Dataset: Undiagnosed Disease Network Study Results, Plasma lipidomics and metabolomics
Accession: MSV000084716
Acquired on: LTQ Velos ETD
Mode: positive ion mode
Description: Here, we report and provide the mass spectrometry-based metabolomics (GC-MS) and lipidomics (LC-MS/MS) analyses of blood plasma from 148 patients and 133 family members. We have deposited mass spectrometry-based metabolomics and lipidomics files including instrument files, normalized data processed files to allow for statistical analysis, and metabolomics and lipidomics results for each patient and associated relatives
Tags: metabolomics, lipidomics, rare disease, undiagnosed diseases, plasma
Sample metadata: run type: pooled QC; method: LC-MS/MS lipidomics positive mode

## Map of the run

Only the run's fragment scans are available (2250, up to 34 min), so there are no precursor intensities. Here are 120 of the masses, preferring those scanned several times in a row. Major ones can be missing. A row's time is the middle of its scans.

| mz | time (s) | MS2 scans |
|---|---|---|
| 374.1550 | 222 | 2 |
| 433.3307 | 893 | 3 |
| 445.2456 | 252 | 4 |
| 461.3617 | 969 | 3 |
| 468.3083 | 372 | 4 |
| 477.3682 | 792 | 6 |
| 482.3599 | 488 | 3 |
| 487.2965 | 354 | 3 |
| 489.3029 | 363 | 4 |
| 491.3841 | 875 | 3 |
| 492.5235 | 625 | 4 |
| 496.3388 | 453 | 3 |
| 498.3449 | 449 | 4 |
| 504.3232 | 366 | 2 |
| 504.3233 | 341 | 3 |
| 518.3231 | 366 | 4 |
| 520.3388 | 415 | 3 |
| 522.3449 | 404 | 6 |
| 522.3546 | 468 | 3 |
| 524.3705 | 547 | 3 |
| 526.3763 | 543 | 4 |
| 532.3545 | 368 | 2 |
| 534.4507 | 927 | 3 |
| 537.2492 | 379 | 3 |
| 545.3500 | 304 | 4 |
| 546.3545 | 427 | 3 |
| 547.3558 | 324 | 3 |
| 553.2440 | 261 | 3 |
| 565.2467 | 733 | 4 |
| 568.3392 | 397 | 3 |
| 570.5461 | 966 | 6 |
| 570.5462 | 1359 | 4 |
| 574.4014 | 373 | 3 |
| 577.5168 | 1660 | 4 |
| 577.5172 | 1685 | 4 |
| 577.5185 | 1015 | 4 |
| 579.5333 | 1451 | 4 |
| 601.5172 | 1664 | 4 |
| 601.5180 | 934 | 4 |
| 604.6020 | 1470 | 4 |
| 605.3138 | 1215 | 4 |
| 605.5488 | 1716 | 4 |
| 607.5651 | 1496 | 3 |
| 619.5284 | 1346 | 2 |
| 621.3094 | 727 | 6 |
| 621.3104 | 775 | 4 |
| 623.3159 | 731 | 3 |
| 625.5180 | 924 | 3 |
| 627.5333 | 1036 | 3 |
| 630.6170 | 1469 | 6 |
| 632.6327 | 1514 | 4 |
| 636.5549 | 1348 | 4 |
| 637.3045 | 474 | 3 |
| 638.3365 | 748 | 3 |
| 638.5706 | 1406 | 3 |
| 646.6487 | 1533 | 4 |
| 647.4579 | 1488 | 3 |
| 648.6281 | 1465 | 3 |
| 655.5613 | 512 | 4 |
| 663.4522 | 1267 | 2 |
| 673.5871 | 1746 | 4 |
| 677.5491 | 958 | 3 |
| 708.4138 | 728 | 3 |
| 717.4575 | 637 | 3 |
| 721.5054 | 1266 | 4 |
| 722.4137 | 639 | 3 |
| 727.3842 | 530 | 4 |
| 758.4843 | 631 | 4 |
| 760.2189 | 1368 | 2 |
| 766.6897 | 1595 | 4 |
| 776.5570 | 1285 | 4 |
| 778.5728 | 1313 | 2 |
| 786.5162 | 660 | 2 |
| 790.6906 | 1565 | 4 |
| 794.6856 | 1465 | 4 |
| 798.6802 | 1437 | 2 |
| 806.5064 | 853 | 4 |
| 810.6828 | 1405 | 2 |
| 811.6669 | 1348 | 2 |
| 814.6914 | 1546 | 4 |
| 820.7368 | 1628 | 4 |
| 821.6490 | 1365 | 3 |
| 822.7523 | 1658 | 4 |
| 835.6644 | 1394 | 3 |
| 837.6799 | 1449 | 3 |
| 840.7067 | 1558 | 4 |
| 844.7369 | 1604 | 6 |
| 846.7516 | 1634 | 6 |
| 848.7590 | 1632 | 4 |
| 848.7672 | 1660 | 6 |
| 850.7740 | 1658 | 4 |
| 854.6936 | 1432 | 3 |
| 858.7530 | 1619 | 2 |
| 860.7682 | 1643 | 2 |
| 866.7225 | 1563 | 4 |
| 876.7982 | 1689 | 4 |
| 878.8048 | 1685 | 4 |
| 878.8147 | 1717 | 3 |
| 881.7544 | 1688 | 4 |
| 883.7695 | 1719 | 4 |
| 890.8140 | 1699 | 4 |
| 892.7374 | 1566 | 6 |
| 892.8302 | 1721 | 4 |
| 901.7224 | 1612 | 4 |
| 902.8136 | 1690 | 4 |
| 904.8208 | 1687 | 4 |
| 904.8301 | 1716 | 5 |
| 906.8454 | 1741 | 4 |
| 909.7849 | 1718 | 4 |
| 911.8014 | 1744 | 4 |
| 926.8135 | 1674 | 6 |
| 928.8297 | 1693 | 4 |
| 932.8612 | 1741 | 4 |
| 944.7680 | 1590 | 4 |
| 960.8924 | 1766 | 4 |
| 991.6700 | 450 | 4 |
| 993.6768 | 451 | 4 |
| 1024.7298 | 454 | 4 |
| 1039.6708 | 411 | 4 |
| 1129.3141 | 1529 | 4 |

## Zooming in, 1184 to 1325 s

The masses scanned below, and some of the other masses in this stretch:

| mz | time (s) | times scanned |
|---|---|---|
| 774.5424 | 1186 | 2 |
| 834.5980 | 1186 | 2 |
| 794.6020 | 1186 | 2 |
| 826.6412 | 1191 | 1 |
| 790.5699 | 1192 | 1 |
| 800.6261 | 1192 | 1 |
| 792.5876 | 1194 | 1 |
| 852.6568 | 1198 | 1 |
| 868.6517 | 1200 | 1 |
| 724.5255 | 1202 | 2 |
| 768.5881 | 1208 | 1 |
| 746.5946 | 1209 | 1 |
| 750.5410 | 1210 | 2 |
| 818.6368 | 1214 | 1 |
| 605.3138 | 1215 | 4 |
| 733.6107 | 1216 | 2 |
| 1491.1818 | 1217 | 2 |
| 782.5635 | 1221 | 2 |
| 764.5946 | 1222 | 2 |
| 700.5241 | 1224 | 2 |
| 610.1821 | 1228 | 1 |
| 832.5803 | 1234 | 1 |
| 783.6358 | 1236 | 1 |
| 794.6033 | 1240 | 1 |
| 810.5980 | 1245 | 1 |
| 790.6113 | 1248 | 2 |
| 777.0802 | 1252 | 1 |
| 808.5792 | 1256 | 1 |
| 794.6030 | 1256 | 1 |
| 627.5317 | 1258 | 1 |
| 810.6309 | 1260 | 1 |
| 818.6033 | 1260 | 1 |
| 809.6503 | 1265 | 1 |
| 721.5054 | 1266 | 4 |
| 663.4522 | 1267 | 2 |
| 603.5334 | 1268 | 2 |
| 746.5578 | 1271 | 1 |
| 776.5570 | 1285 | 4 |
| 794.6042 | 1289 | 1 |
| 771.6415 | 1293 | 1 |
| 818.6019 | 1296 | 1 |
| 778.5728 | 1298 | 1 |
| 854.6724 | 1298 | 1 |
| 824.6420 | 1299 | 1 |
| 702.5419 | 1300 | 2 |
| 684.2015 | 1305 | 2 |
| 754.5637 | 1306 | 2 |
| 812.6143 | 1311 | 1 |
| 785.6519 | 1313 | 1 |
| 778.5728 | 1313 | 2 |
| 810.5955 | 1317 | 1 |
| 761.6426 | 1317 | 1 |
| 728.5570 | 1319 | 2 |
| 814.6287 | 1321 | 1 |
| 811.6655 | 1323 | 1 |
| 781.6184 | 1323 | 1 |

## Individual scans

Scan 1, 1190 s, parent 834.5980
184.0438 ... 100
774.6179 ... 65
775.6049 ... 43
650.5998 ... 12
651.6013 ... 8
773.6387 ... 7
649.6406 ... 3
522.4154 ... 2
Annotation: A weak lead: PC 40:6, C48H84NO8P, [M+H]+.

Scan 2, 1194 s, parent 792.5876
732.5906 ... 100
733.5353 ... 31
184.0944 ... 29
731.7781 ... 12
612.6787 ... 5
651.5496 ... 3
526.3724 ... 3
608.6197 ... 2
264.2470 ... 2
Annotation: Tentative composition C46H83NO7P+.

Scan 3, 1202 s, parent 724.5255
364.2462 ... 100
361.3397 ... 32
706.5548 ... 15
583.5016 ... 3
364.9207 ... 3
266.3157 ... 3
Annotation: Tentative composition C41H75NO7P+. Likely class: Glycerophospholipids. This scan alone may not settle the call.
Peak assignments:
364.2462 C21H34NO4+

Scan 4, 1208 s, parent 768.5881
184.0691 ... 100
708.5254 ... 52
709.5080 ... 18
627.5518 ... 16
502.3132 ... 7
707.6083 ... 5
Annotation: Tentative composition C44H83NO7P+.

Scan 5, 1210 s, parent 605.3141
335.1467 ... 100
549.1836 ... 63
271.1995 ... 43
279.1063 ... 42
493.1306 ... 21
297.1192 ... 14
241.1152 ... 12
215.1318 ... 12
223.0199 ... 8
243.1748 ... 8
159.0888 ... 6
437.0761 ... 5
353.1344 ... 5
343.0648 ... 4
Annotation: The ion is C33H51O6P2+. This scan alone may not settle the call.

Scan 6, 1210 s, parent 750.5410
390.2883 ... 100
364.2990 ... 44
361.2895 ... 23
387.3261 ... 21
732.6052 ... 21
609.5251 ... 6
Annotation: Probably PE O-38:6, C43H76NO7P, as [M+H]+. This scan alone may not settle the call.
Peak assignments:
609.5251 C41H69O3+ (C2H8NO4P lost)
387.3261 C26H43O2+
361.2895 C27H37+

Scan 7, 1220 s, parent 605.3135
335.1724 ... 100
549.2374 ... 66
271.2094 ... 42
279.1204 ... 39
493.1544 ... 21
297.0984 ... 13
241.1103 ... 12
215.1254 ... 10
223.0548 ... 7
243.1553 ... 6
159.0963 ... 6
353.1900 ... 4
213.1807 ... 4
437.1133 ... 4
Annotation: The ion is C33H51O6P2+.

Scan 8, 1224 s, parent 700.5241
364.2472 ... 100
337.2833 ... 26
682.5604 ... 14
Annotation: The ion is C39H75NO7P+. Likely class: Glycerophospholipids. This scan alone may not settle the call.
Peak assignments:
364.2472 C21H34NO4+

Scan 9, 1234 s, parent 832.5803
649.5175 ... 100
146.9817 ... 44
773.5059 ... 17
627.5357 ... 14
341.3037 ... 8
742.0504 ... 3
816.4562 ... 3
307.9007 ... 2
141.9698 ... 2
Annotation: A weak lead: PC 38:4, C46H84NO8P, [M+Na]+.
Peak assignments:
773.5059 C43H75NaO8P+ (C3H9N lost)
627.5357 C41H71O4+
341.3037 C21H41O3+
146.9817 C2H5NaO4P+

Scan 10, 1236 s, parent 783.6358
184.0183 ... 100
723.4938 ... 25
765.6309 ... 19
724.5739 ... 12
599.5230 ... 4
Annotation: Probably SM 40:3;O2, C45H87N2O6P, as [M+H]+. This scan alone may not settle the call.
Peak assignments:
724.5739 C43H81O6P+•

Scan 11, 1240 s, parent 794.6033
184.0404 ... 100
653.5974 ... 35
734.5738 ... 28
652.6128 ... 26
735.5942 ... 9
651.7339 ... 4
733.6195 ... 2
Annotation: Tentative composition C46H85NO7P+. This scan alone may not settle the call.

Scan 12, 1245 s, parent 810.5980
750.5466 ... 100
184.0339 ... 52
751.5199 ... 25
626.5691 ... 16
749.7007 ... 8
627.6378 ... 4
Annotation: Tentative composition C46H85NO8P+. This scan alone may not settle the call.

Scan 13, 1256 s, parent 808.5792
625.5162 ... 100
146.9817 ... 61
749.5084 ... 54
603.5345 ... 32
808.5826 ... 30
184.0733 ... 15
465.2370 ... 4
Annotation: Tentative composition C44H84NNaO8P+. Likely class: Glycerophospholipids.
Peak assignments:
808.5826 C44H84NNaO8P+ precursor
749.5084 C41H75NaO8P+ (C3H9N lost)
146.9817 C2H5NaO4P+

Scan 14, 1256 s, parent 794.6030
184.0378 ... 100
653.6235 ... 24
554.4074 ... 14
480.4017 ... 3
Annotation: Tentative composition C44H86NNaO7P+. Another ion of the same compound would help confirm this.

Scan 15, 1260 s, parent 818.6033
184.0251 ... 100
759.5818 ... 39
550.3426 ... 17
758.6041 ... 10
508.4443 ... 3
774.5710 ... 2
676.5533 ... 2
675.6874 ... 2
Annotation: Tentative composition C48H85NO7P+. This scan alone may not settle the call.

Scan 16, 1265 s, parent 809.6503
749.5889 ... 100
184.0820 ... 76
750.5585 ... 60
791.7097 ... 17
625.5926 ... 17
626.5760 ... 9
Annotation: Tentative composition C47H90N2O6P+. This scan alone may not settle the call.

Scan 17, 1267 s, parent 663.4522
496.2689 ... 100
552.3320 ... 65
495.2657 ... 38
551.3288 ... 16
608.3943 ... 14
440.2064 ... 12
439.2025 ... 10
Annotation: Likely Tris(2,4-di-tert-butylphenyl)phosphate, CC(C)(C)c1ccc(OP(=O)(Oc2ccc(C(C)(C)C)cc2C(C)(C)C)Oc2ccc(C(C)(C)C)cc2C(C)(C)C)c(C(C)(C)C)c1 (C42H63O4P, [M+H]+).

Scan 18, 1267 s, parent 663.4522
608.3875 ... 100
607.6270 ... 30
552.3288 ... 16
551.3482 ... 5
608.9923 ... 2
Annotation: The ion is C42H64O4P+. This scan alone may not settle the call. Much of the strong signal is not assigned to this ion.

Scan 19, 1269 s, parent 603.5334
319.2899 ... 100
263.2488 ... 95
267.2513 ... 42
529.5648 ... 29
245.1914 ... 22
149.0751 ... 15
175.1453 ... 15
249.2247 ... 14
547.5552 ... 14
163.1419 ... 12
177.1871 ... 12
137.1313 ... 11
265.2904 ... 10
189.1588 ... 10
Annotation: Tentative composition C39H71O4+. This scan alone may not settle the call. Much of the strong signal is not assigned to this ion.

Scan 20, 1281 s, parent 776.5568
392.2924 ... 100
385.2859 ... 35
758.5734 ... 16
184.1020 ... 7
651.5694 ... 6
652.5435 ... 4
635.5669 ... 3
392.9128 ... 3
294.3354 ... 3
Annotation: Tentative composition C45H79NO7P+. Likely class: Glycerophospholipids.
Peak assignments:
652.5435 C39H75NO4P+ (C6H4O3 lost)
651.5694 C44H75O3+ (CH4NO4P lost)
392.2924 C20H43NO4P+
385.2859 C22H42O3P+

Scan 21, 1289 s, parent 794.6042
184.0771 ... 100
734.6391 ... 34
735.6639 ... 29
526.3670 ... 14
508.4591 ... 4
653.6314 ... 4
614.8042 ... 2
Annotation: Tentative composition C46H85NO7P+.

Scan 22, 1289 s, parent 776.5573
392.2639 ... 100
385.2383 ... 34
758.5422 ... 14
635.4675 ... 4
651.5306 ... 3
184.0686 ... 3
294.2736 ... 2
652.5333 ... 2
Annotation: Tentative composition C45H79NO7P+. This scan alone may not settle the call.

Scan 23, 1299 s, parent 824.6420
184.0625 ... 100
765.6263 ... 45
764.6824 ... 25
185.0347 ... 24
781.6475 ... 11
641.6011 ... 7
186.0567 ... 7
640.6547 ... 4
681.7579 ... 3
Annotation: Tentative composition C48H89NO7P+. The selected precursor is its M+2 isotope peak.

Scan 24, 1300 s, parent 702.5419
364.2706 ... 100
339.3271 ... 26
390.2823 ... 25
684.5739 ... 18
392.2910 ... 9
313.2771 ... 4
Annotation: Tentative composition C39H77NO7P+. This scan alone may not settle the call.

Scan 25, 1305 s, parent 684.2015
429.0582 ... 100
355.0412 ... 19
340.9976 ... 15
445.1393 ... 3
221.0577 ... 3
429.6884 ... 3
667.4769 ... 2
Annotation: Reads as siloxane background ion. This scan alone may not settle the call.

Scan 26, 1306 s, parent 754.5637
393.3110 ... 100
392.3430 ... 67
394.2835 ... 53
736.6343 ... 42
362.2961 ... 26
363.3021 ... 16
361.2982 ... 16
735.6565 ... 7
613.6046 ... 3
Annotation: Tentative composition C43H79NO7P+. The selected precursor is its M+2 isotope peak.

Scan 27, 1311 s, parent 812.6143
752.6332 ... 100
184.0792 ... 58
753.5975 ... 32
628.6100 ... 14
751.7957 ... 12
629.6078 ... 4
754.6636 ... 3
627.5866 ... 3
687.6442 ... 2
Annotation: Probably PC 38:3, C46H86NO8P, as [M+H]+.

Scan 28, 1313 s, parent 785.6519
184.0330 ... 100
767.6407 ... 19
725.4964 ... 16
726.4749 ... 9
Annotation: Tentative composition C45H90N2O6P+. This scan alone may not settle the call. Much of the strong signal is not assigned to this ion.

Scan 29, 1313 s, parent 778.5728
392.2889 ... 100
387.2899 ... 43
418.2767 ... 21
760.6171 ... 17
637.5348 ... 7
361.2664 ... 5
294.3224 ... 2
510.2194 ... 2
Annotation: Tentative composition C45H81NO7P+. This scan alone may not settle the call.

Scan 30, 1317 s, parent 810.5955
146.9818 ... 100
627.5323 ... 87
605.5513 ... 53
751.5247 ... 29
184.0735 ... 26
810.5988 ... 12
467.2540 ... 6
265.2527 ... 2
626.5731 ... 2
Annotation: The ion is C44H86NNaO8P+. This scan alone may not settle the call.
Peak assignments:
810.5988 C44H86NNaO8P+ precursor
751.5247 C41H77NaO8P+ (C3H9N lost)
605.5513 C39H73O4+
467.2540 C23H41NaO6P+
146.9818 C2H5NaO4P+

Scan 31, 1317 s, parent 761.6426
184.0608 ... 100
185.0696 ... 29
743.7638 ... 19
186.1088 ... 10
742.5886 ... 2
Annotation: Tentative composition C43H88N2O6P+. The selected precursor is its M+2 isotope peak.

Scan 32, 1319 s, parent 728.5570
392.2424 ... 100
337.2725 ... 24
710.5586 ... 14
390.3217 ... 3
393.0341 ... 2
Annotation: The ion is C41H79NO7P+. This scan alone may not settle the call.

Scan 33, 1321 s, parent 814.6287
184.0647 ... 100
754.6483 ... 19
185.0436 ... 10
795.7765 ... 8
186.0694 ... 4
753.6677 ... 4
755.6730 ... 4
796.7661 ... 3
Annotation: Probably PC 38:2, C46H88NO8P, as [M+H]+. This scan alone may not settle the call.
Peak assignments:
185.0436 C8H9O5+

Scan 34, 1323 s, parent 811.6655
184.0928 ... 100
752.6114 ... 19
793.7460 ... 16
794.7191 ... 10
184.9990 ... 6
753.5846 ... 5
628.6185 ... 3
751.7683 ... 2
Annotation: Tentative composition C47H92N2O6P+. This scan alone may not settle the call.

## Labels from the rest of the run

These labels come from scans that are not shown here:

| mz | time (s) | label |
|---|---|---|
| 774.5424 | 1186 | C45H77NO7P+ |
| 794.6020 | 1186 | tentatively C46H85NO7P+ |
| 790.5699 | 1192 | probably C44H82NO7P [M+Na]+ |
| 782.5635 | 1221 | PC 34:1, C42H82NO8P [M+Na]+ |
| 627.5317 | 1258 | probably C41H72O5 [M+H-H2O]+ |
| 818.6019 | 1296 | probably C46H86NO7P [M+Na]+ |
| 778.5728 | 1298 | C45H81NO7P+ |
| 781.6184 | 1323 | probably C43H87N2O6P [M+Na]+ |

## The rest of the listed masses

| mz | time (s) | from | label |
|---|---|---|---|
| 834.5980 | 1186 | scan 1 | tentatively PC 40:6, C48H84NO8P [M+H]+ |
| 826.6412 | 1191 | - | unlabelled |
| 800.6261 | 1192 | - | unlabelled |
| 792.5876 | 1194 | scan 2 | tentatively C46H83NO7P+ |
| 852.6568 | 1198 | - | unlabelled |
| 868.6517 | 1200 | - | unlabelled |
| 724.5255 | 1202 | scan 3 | tentatively C41H75NO7P+ |
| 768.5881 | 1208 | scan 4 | tentatively C44H83NO7P+ |
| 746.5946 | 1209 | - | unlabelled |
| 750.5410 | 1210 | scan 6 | likely PE O-38:6, C43H76NO7P [M+H]+ |
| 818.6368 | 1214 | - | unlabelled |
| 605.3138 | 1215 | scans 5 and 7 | probably C33H51O6P2+ |
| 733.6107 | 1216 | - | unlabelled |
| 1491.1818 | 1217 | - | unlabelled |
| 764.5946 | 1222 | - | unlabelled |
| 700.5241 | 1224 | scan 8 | probably C39H75NO7P+ |
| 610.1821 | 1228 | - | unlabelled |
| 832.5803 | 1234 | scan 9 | tentatively PC 38:4, C46H84NO8P [M+Na]+ |
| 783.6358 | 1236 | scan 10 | likely SM 40:3;O2, C45H87N2O6P [M+H]+ |
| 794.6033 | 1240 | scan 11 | tentatively C46H85NO7P+ |
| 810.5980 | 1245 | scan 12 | tentatively C46H85NO8P+ |
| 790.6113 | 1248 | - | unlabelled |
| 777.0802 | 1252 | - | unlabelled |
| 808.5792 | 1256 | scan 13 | tentatively C44H84NNaO8P+ |
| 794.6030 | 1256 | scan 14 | tentatively C44H86NNaO7P+ |
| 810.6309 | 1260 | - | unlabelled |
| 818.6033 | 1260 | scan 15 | tentatively C48H85NO7P+ |
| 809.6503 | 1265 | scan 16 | tentatively C47H90N2O6P+ |
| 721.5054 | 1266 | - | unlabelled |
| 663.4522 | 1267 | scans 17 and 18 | likely Tris(2,4-di-tert-butylphenyl)phosphate, C42H63O4P [M+H]+, usually a lab contaminant |
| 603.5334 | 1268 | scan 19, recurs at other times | tentatively C39H71O4+ (the spectrum may be mixed) (perhaps background, or a peak's tail) |
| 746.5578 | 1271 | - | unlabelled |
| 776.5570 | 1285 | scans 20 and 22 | tentatively C45H79NO7P+ |
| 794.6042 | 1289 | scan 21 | tentatively C46H85NO7P+ |
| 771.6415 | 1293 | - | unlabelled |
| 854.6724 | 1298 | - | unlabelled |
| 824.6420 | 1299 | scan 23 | perhaps an isotope peak of C48H89NO7P+ |
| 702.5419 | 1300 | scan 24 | tentatively C39H77NO7P+ |
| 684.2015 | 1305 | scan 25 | probably a siloxane background ion |
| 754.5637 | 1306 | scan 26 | perhaps an isotope peak of C43H79NO7P+ |
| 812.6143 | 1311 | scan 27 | likely PC 38:3, C46H86NO8P [M+H]+ |
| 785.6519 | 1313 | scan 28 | tentatively C45H90N2O6P+ (the spectrum may be mixed) |
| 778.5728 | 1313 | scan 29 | tentatively C45H81NO7P+ |
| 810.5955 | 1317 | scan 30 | probably C44H86NNaO8P+ |
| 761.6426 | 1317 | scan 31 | perhaps an isotope peak of C43H88N2O6P+ |
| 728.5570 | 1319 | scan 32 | probably C41H79NO7P+ |
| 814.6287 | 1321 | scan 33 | likely PC 38:2, C46H88NO8P [M+H]+ |
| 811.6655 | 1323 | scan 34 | tentatively C47H92N2O6P+ |